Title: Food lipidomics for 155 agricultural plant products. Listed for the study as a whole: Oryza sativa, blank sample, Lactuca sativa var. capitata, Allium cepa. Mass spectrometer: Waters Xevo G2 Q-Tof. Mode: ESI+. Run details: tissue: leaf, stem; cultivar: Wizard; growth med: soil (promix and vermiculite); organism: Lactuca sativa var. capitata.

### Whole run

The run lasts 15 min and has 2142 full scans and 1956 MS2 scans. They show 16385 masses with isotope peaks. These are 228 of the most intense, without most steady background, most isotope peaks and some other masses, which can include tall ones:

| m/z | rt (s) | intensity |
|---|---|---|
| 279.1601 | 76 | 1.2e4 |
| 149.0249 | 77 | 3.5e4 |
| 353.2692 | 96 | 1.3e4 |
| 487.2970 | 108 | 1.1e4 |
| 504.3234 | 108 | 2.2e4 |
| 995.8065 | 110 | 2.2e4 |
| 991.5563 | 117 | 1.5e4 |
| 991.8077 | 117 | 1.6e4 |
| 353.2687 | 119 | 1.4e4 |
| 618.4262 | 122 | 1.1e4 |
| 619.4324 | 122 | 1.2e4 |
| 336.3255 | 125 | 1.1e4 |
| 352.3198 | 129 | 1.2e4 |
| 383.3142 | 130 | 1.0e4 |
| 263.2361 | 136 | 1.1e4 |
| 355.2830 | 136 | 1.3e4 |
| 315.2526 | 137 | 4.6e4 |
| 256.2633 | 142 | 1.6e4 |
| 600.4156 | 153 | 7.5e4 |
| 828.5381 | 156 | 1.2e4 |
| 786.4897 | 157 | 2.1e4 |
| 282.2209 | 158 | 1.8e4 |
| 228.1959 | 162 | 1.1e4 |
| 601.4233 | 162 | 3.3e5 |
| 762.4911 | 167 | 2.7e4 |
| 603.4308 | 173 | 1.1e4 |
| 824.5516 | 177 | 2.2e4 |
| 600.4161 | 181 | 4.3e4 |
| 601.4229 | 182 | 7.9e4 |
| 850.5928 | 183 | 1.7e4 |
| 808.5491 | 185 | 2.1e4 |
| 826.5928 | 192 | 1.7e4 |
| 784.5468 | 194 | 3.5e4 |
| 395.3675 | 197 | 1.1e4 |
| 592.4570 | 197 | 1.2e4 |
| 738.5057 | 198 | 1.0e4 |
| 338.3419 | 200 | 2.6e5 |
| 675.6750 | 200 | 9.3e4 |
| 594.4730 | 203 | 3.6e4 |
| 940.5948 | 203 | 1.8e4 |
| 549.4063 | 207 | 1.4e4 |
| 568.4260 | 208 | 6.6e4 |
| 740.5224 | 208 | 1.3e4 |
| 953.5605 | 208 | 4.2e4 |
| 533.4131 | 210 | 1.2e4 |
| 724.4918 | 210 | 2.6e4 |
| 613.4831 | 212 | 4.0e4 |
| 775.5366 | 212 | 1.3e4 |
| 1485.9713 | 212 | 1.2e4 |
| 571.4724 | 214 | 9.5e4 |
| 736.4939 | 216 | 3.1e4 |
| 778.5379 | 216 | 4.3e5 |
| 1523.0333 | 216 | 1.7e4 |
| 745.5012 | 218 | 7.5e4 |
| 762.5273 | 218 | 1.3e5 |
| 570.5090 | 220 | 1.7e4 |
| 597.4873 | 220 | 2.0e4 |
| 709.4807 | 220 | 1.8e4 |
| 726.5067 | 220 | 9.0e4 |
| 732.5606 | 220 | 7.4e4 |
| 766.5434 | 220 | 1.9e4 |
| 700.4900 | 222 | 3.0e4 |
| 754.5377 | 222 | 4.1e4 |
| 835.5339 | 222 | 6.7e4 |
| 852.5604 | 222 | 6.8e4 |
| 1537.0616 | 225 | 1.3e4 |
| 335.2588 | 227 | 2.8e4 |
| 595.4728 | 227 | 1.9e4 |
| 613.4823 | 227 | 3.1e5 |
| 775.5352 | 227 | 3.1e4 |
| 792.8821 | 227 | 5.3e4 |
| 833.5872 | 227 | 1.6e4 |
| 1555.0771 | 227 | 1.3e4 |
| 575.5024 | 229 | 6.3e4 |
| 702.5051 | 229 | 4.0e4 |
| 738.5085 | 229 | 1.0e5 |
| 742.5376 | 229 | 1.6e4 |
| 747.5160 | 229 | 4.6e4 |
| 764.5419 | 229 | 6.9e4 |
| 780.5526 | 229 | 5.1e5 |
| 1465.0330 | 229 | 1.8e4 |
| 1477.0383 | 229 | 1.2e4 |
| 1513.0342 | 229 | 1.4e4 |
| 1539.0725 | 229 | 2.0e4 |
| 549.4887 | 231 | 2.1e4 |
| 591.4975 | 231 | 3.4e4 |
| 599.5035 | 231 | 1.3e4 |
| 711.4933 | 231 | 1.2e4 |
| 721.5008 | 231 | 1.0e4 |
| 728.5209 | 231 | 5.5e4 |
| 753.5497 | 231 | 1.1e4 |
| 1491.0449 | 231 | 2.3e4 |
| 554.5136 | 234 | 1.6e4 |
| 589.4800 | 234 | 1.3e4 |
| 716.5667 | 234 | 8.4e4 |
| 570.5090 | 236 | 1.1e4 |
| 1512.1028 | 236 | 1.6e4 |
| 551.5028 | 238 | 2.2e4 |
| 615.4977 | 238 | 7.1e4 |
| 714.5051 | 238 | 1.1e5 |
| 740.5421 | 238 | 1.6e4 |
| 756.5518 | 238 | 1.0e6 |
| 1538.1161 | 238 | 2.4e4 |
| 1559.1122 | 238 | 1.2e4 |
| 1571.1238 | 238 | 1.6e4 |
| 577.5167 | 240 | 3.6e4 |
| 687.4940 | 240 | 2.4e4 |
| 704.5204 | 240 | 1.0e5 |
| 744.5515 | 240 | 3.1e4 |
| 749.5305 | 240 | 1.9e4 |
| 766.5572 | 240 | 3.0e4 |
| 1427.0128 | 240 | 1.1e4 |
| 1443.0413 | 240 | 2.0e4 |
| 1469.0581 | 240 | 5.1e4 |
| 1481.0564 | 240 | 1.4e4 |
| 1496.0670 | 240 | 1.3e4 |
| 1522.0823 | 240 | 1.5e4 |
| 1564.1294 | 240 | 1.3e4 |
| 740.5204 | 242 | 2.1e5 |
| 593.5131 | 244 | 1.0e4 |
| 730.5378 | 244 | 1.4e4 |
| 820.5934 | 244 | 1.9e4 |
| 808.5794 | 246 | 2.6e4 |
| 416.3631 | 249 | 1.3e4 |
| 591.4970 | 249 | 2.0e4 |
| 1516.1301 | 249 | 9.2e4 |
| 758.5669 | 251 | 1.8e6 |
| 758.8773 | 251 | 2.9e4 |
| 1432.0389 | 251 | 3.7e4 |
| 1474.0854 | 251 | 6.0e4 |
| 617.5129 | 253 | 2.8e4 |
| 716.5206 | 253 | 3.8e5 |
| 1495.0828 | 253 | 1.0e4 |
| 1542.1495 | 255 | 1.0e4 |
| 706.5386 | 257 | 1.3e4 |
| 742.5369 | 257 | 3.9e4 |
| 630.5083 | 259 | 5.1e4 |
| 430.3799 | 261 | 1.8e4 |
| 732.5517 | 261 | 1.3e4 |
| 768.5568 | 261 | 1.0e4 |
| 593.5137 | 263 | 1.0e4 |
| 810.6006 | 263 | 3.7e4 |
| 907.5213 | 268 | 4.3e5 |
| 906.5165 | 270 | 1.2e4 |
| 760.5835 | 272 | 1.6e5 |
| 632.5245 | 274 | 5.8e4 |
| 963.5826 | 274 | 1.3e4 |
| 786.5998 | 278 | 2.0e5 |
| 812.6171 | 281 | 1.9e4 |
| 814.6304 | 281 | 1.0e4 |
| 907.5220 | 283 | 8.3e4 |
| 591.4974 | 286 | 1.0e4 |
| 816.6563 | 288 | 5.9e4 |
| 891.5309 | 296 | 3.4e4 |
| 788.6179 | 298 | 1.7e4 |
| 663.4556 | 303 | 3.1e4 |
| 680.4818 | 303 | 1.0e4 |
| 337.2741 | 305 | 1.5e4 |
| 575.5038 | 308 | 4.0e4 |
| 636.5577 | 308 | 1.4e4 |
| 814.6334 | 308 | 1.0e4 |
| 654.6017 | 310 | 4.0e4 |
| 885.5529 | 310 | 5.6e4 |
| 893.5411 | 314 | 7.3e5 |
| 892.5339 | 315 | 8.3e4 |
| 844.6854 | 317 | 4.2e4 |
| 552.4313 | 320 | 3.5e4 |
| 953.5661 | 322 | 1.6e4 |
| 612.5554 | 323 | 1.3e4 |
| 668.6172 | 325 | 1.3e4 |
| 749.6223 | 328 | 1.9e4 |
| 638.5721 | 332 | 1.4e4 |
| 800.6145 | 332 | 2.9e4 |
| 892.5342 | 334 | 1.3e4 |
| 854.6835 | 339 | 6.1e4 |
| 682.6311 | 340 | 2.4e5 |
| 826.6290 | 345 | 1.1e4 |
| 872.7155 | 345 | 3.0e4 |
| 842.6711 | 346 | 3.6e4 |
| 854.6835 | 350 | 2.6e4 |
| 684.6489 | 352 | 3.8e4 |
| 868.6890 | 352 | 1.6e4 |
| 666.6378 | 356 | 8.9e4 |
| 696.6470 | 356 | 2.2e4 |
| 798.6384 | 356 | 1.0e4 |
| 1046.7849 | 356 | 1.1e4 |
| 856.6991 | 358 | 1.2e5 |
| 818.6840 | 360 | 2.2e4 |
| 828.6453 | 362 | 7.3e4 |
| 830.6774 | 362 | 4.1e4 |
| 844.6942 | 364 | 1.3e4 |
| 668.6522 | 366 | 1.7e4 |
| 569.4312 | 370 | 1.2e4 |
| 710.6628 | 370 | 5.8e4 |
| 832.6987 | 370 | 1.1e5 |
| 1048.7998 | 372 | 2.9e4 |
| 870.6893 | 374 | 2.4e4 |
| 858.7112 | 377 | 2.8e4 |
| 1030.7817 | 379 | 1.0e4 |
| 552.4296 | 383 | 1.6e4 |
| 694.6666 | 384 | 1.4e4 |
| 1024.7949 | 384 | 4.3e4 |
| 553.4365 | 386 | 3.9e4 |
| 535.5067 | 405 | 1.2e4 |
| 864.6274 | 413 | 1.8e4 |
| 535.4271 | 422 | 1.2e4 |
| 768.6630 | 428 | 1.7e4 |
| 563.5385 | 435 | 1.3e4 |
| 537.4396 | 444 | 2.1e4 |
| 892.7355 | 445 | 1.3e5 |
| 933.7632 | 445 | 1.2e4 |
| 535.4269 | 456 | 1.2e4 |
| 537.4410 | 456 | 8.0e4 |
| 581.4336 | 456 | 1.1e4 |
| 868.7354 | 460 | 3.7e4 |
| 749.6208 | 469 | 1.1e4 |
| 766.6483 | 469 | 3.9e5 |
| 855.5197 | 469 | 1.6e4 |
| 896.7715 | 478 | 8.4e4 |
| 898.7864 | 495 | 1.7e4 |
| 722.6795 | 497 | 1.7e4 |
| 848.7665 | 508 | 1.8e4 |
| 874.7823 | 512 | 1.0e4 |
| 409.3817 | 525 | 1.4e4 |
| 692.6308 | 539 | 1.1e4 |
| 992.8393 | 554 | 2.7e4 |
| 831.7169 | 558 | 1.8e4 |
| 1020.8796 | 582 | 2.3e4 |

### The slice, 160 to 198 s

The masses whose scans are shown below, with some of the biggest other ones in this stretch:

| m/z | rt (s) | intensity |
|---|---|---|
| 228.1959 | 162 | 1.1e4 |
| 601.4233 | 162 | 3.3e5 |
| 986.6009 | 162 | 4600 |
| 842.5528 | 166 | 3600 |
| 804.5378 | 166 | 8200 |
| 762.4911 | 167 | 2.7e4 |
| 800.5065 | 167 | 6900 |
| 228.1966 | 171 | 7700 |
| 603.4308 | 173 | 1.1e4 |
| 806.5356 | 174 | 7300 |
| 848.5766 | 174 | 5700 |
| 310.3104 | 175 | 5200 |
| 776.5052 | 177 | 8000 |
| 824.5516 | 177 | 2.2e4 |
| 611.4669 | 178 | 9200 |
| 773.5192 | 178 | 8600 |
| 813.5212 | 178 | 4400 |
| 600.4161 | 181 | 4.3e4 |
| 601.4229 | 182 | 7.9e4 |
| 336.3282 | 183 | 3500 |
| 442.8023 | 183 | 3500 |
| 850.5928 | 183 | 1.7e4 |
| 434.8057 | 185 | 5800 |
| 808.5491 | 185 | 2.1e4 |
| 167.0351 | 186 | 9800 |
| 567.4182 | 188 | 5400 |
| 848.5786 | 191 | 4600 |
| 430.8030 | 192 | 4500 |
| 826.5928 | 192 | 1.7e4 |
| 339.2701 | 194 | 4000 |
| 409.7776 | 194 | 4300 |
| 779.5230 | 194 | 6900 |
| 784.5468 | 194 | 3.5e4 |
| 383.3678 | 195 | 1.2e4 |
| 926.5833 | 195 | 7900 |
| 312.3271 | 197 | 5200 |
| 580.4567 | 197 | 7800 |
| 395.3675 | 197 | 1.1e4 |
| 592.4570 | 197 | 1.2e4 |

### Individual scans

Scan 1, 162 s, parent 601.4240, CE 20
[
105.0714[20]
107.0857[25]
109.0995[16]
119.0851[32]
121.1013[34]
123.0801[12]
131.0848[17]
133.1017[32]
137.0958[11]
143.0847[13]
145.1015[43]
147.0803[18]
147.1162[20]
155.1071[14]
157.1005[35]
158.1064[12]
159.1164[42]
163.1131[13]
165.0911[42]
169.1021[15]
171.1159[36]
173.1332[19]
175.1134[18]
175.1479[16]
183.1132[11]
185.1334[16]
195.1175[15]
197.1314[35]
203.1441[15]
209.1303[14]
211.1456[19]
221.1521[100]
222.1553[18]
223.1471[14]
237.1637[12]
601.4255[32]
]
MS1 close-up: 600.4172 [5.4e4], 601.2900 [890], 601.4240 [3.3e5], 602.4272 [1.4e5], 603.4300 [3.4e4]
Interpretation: The ion is C40H57O4+. Class: Prenol lipids.
Peaks: 601.4255 C40H57O4+ precursor; 237.1637 C18H21+; 223.1471 C17H19+; 221.1521 C14H21O2+; 209.1303 C16H17+; 203.1441 C14H19O+; 197.1314 C15H17+; 195.1175 C15H15+; 185.1334 C14H17+; 175.1479 C13H19+; 175.1134 C12H15O+; 173.1332 C13H17+; 171.1159 C13H15+; 169.1021 C13H13+; 165.0911 C10H13O2+; 163.1131 C11H15O+; 159.1164 C12H15+; 157.1005 C12H13+; 155.1071 C9H15O2+; 147.1162 C11H15+; 147.0803 C10H11O+; 145.1015 C11H13+; 143.0847 C11H11+; 137.0958 C9H13O+; 133.1017 C10H13+; 131.0848 C10H11+; 123.0801 C8H11O+; 119.0851 C9H11+; 109.0995 C8H13+; 107.0857 C8H11+; 105.0714 C8H9+

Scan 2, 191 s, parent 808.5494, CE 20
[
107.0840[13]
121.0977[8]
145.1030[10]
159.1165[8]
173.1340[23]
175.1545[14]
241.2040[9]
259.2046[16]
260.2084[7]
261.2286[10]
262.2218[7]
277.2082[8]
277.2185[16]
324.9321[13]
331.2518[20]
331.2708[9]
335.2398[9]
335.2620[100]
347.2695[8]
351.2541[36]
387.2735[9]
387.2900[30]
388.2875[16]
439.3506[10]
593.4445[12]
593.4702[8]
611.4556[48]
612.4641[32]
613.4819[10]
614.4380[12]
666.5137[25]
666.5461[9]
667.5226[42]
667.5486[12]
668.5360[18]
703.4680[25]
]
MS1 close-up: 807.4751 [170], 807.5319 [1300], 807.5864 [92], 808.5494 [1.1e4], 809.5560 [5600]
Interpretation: Likely the lipid PE 40:6;O (C45H78NO9P, [M+H]+). A better scan would help confirm this.
Peaks: 703.4680 C41H68O7P+; 668.5360 C39H75NO5P+; 388.2875 C24H38NO3+; 387.2900 C25H39O3+; 387.2735 C21H39O6+; 351.2541 C21H35O4+; 277.2185 C18H29O2+; 259.2046 C18H27O+; 173.1340 C13H17+; 159.1165 C12H15+; 145.1030 C11H13+; 107.0840 C8H11+

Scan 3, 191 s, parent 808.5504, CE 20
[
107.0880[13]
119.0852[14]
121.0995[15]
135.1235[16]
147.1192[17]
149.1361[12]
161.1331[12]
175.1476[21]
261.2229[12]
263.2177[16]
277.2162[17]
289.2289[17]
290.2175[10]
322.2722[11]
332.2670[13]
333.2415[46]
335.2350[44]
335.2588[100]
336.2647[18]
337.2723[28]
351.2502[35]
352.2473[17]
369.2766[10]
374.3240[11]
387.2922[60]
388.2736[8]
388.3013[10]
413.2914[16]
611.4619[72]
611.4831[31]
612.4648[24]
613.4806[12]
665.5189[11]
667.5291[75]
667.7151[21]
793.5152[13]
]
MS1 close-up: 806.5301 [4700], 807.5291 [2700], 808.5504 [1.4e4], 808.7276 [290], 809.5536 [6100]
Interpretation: A weak lead: PE 40:6;O, C45H78NO9P, [M+H]+. A better scan would help confirm this.
Peaks: 667.5291 C43H71O5+; 413.2914 C23H41O6+; 374.3240 C21H44NO4+; 352.2473 C20H34NO4+; 351.2502 C21H35O4+; 337.2723 C21H37O3+; 335.2588 C21H35O3+; 333.2415 C21H33O3+; 322.2722 C20H36NO2+; 277.2162 C18H29O2+; 261.2229 C18H29O+; 175.1476 C13H19+; 161.1331 C12H17+; 119.0852 C9H11+

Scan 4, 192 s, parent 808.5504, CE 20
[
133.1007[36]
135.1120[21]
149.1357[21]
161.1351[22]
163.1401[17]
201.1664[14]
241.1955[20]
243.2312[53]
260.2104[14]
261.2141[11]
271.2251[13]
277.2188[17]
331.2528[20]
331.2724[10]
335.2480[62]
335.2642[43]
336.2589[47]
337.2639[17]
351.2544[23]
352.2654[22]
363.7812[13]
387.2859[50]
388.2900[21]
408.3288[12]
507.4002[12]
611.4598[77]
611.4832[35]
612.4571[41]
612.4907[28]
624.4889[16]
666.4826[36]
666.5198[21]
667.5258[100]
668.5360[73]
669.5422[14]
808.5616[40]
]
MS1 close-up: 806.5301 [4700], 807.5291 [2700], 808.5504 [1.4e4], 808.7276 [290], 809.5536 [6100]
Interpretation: Tentative composition C45H79NO9P+. A better scan would help confirm this.
Peaks: 668.5360 C39H75NO5P+; 666.5198 C39H73NO5P+; 666.4826 C38H69NO6P+; 387.2859 C25H39O3+; 351.2544 C21H35O4+; 277.2188 C18H29O2+; 271.2251 C16H31O3+; 243.2312 C15H31O2+; 241.1955 C18H25+; 133.1007 C10H13+

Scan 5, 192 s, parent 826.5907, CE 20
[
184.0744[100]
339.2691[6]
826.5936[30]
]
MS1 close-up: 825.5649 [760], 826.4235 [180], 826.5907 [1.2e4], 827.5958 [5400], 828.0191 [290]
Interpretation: C46H85NO9P+; most likely C46H84NO9P as [M+H]+. No structure assigned.

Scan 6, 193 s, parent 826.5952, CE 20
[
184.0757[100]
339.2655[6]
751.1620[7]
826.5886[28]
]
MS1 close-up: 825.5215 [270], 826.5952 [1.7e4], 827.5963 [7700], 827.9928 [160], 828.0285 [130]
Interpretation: Likely the lipid PC 38:4;O (C46H84NO9P, [M+H]+).
Peaks: 826.5886 C46H85NO9P+ precursor; 184.0757 C12H10NO+

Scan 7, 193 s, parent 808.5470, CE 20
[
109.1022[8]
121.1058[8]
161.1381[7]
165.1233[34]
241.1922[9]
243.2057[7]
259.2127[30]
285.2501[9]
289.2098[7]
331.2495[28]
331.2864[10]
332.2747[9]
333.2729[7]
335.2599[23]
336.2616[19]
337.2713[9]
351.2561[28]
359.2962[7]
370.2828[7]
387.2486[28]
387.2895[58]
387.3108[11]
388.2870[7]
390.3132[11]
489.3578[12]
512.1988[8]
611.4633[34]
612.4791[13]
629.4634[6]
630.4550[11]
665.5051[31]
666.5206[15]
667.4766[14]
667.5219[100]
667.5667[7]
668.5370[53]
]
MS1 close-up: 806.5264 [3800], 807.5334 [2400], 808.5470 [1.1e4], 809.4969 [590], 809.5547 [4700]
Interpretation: Likely the lipid PE 40:6;O (C45H78NO9P, [M+H]+). A better scan would help confirm this.
Peaks: 668.5370 C39H75NO5P+; 667.5667 C44H75O4+; 666.5206 C39H73NO5P+; 512.1988 C24H35NO9P+; 489.3578 C30H49O5+; 388.2870 C24H38NO3+; 387.3108 C22H43O5+; 387.2895 C25H39O3+; 359.2962 C24H39O2+; 337.2713 C21H37O3+; 335.2599 C21H35O3+; 331.2864 C19H39O4+; 331.2495 C18H35O5+; 241.1922 C18H25+; 109.1022 C8H13+

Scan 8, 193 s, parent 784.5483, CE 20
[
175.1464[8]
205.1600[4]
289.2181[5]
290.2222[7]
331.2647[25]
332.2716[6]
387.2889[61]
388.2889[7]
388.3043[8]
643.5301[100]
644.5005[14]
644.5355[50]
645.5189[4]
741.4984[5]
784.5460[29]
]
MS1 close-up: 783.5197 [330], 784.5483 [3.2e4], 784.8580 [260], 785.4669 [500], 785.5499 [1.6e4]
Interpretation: A weak lead: PE 38:4;O, C43H78NO9P, [M+H]+. A better scan would help confirm this.
Peaks: 784.5460 C43H79NO9P+ precursor; 741.4984 C41H74O9P+; 645.5189 C37H74O6P+; 644.5355 C37H75NO5P+; 644.5005 C36H71NO6P+; 643.5301 C41H71O5+; 387.2889 C25H39O3+; 331.2647 C22H35O2+; 289.2181 C19H29O2+; 205.1600 C14H21O+; 175.1464 C13H19+

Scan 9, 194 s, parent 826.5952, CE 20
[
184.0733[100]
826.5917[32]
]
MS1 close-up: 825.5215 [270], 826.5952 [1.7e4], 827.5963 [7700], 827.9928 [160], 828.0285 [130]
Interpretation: C46H85NO9P+; most likely C46H84NO9P as [M+H]+. No structure assigned.
Peaks: 826.5917 C46H85NO9P+ precursor; 184.0733 C5H15NO4P+

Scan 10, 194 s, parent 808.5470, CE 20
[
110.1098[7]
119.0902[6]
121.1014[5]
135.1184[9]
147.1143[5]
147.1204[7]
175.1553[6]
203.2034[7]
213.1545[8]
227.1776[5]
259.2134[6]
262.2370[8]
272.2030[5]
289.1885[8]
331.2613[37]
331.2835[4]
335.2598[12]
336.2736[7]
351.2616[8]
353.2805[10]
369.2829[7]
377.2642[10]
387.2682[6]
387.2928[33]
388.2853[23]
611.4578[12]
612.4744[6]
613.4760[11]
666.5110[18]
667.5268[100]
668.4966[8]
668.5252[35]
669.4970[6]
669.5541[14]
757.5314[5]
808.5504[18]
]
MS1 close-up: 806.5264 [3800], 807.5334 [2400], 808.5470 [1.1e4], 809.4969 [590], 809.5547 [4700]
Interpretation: Tentative composition C45H79NO9P+. Class: Glycerophospholipids. A better scan would help confirm this.
Peaks: 808.5504 C45H79NO9P+ precursor; 668.4966 C38H71NO6P+; 388.2853 C24H38NO3+; 369.2829 C25H37O2+; 336.2736 C17H38NO5+; 335.2598 C21H35O3+; 331.2835 C19H39O4+; 331.2613 C22H35O2+; 272.2030 C18H26NO+; 262.2370 C14H32NO3+; 227.1776 C17H23+; 135.1184 C10H15+

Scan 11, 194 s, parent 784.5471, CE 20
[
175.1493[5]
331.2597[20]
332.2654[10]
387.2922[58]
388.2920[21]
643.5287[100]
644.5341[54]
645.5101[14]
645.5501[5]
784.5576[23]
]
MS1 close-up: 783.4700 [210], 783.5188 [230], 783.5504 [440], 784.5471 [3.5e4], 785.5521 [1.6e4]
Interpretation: C43H79NO9P+; most likely C43H78NO9P as [M+H]+. No structure assigned.
Peaks: 784.5576 C43H79NO9P+ precursor; 645.5501 C41H73O5+; 645.5101 C40H69O6+; 644.5341 C37H75NO5P+; 643.5287 C41H71O5+; 331.2597 C22H35O2+; 175.1493 C13H19+

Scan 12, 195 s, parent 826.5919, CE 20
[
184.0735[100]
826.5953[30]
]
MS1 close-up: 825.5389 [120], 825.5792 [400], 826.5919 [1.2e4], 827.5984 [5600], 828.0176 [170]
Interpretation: Tentative composition C46H85NO9P+.

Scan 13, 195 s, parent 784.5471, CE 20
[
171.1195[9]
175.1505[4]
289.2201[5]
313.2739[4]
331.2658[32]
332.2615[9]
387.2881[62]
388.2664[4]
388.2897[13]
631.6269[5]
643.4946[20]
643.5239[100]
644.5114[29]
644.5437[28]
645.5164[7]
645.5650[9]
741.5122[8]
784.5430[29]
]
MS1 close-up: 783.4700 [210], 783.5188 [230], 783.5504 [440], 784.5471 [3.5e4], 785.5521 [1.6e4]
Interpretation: Tentative composition C43H79NO9P+.
Peaks: 784.5430 C43H79NO9P+ precursor; 741.5122 C41H74O9P+; 387.2881 C25H39O3+; 332.2615 C21H34NO2+; 331.2658 C22H35O2+; 313.2739 C19H37O3+

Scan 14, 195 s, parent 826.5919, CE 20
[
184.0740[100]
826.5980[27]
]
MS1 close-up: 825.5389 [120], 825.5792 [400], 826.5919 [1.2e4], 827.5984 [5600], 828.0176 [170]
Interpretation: Tentative composition C46H85NO9P+.

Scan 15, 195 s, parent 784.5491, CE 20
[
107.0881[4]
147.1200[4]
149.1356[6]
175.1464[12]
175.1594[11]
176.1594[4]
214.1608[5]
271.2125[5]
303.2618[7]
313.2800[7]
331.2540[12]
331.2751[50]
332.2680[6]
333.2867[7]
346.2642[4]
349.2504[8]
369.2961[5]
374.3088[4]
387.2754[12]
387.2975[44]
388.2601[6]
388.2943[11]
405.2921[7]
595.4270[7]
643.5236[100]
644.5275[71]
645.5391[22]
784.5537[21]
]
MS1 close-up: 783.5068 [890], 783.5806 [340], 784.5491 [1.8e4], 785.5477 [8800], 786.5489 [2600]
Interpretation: C43H79NO9P+; most likely C43H78NO9P as [M+H]+. No structure assigned.
Peaks: 784.5537 C43H79NO9P+ precursor; 644.5275 C40H70NO5+; 388.2943 C21H43NO3P+; 387.2754 C21H39O6+; 214.1608 C15H20N+; 175.1464 C13H19+

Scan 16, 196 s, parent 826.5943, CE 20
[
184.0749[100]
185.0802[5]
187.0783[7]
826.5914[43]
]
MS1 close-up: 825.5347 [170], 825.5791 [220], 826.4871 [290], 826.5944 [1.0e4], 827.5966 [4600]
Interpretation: Likely the lipid PC 38:4;O (C46H84NO9P, [M+H]+).

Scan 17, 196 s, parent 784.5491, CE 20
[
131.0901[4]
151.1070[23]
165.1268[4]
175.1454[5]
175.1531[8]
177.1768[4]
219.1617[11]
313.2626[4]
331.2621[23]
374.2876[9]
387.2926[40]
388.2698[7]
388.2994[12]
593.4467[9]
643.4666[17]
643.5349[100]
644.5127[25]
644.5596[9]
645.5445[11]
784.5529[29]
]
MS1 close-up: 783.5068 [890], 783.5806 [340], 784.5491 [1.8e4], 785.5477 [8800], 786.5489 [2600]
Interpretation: Likely the lipid PE 38:4;O (C43H78NO9P, [M+H]+).
Peaks: 784.5529 C43H79NO9P+ precursor; 643.5349 C41H71O5+; 643.4666 C36H68O7P+; 388.2698 C20H38NO6+; 331.2621 C22H35O2+; 165.1268 C11H17O+

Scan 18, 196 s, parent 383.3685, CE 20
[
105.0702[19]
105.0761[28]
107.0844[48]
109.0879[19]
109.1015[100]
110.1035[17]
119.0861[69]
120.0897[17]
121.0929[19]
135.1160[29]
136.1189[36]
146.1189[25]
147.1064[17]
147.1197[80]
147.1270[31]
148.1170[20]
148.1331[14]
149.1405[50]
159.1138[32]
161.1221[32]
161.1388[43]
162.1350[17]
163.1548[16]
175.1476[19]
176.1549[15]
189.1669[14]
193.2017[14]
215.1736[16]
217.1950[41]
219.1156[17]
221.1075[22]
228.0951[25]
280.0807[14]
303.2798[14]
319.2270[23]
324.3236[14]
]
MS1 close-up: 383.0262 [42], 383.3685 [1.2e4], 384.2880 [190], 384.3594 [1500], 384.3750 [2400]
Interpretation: Tentative composition C28H47+. A better scan would help confirm this. Much of the strong signal is not assigned to this ion.

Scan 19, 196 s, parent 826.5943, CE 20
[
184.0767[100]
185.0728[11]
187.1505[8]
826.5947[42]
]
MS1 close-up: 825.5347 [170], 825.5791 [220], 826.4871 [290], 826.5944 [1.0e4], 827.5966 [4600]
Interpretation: C46H85NO9P+; most likely C46H84NO9P as [M+H]+. No structure assigned. Class: Glycerophospholipids. A better scan would help confirm this.
Peaks: 826.5947 C46H85NO9P+ precursor; 184.0767 C12H10NO+

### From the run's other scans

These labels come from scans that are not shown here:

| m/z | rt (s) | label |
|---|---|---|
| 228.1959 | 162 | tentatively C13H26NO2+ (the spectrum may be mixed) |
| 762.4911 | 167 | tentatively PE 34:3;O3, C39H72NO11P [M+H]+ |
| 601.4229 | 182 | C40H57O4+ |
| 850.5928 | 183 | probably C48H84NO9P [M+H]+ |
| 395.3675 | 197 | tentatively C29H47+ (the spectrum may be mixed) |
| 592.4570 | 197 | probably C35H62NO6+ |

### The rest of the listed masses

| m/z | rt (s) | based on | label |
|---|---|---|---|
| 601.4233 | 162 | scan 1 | C40H57O4+ |
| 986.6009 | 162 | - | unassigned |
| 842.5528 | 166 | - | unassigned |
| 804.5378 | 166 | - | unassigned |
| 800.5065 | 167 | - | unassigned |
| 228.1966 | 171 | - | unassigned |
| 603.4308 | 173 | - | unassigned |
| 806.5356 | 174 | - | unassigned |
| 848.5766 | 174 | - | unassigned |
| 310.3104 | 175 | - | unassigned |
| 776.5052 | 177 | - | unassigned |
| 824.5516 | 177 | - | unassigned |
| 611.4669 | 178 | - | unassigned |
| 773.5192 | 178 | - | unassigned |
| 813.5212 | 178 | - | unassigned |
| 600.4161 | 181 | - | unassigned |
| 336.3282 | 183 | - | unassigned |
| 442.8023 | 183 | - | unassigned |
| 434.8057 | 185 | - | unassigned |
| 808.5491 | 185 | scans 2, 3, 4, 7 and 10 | likely PE 40:6;O, C45H78NO9P [M+H]+ |
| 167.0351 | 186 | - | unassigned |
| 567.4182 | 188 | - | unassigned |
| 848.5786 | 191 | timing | probably [M+Na]+ of the molecule that gives 826.5928 (likely PC 38:4;O) |
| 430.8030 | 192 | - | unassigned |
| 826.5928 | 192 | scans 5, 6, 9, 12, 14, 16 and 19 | likely PC 38:4;O, C46H84NO9P [M+H]+ |
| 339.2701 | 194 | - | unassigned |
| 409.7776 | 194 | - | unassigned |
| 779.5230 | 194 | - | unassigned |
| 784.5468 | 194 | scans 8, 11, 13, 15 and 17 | likely PE 38:4;O, C43H78NO9P [M+H]+ |
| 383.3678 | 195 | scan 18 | tentatively C28H47+ (the spectrum may be mixed) |
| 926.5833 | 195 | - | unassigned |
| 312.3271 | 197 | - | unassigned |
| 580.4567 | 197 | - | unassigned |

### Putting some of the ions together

- At 192 s, 2 masses probably come from one molecule, likely PC 38:4;O (C46H84NO9P): 826.5928 [M+H]+ and 848.5786 [M+Na]+.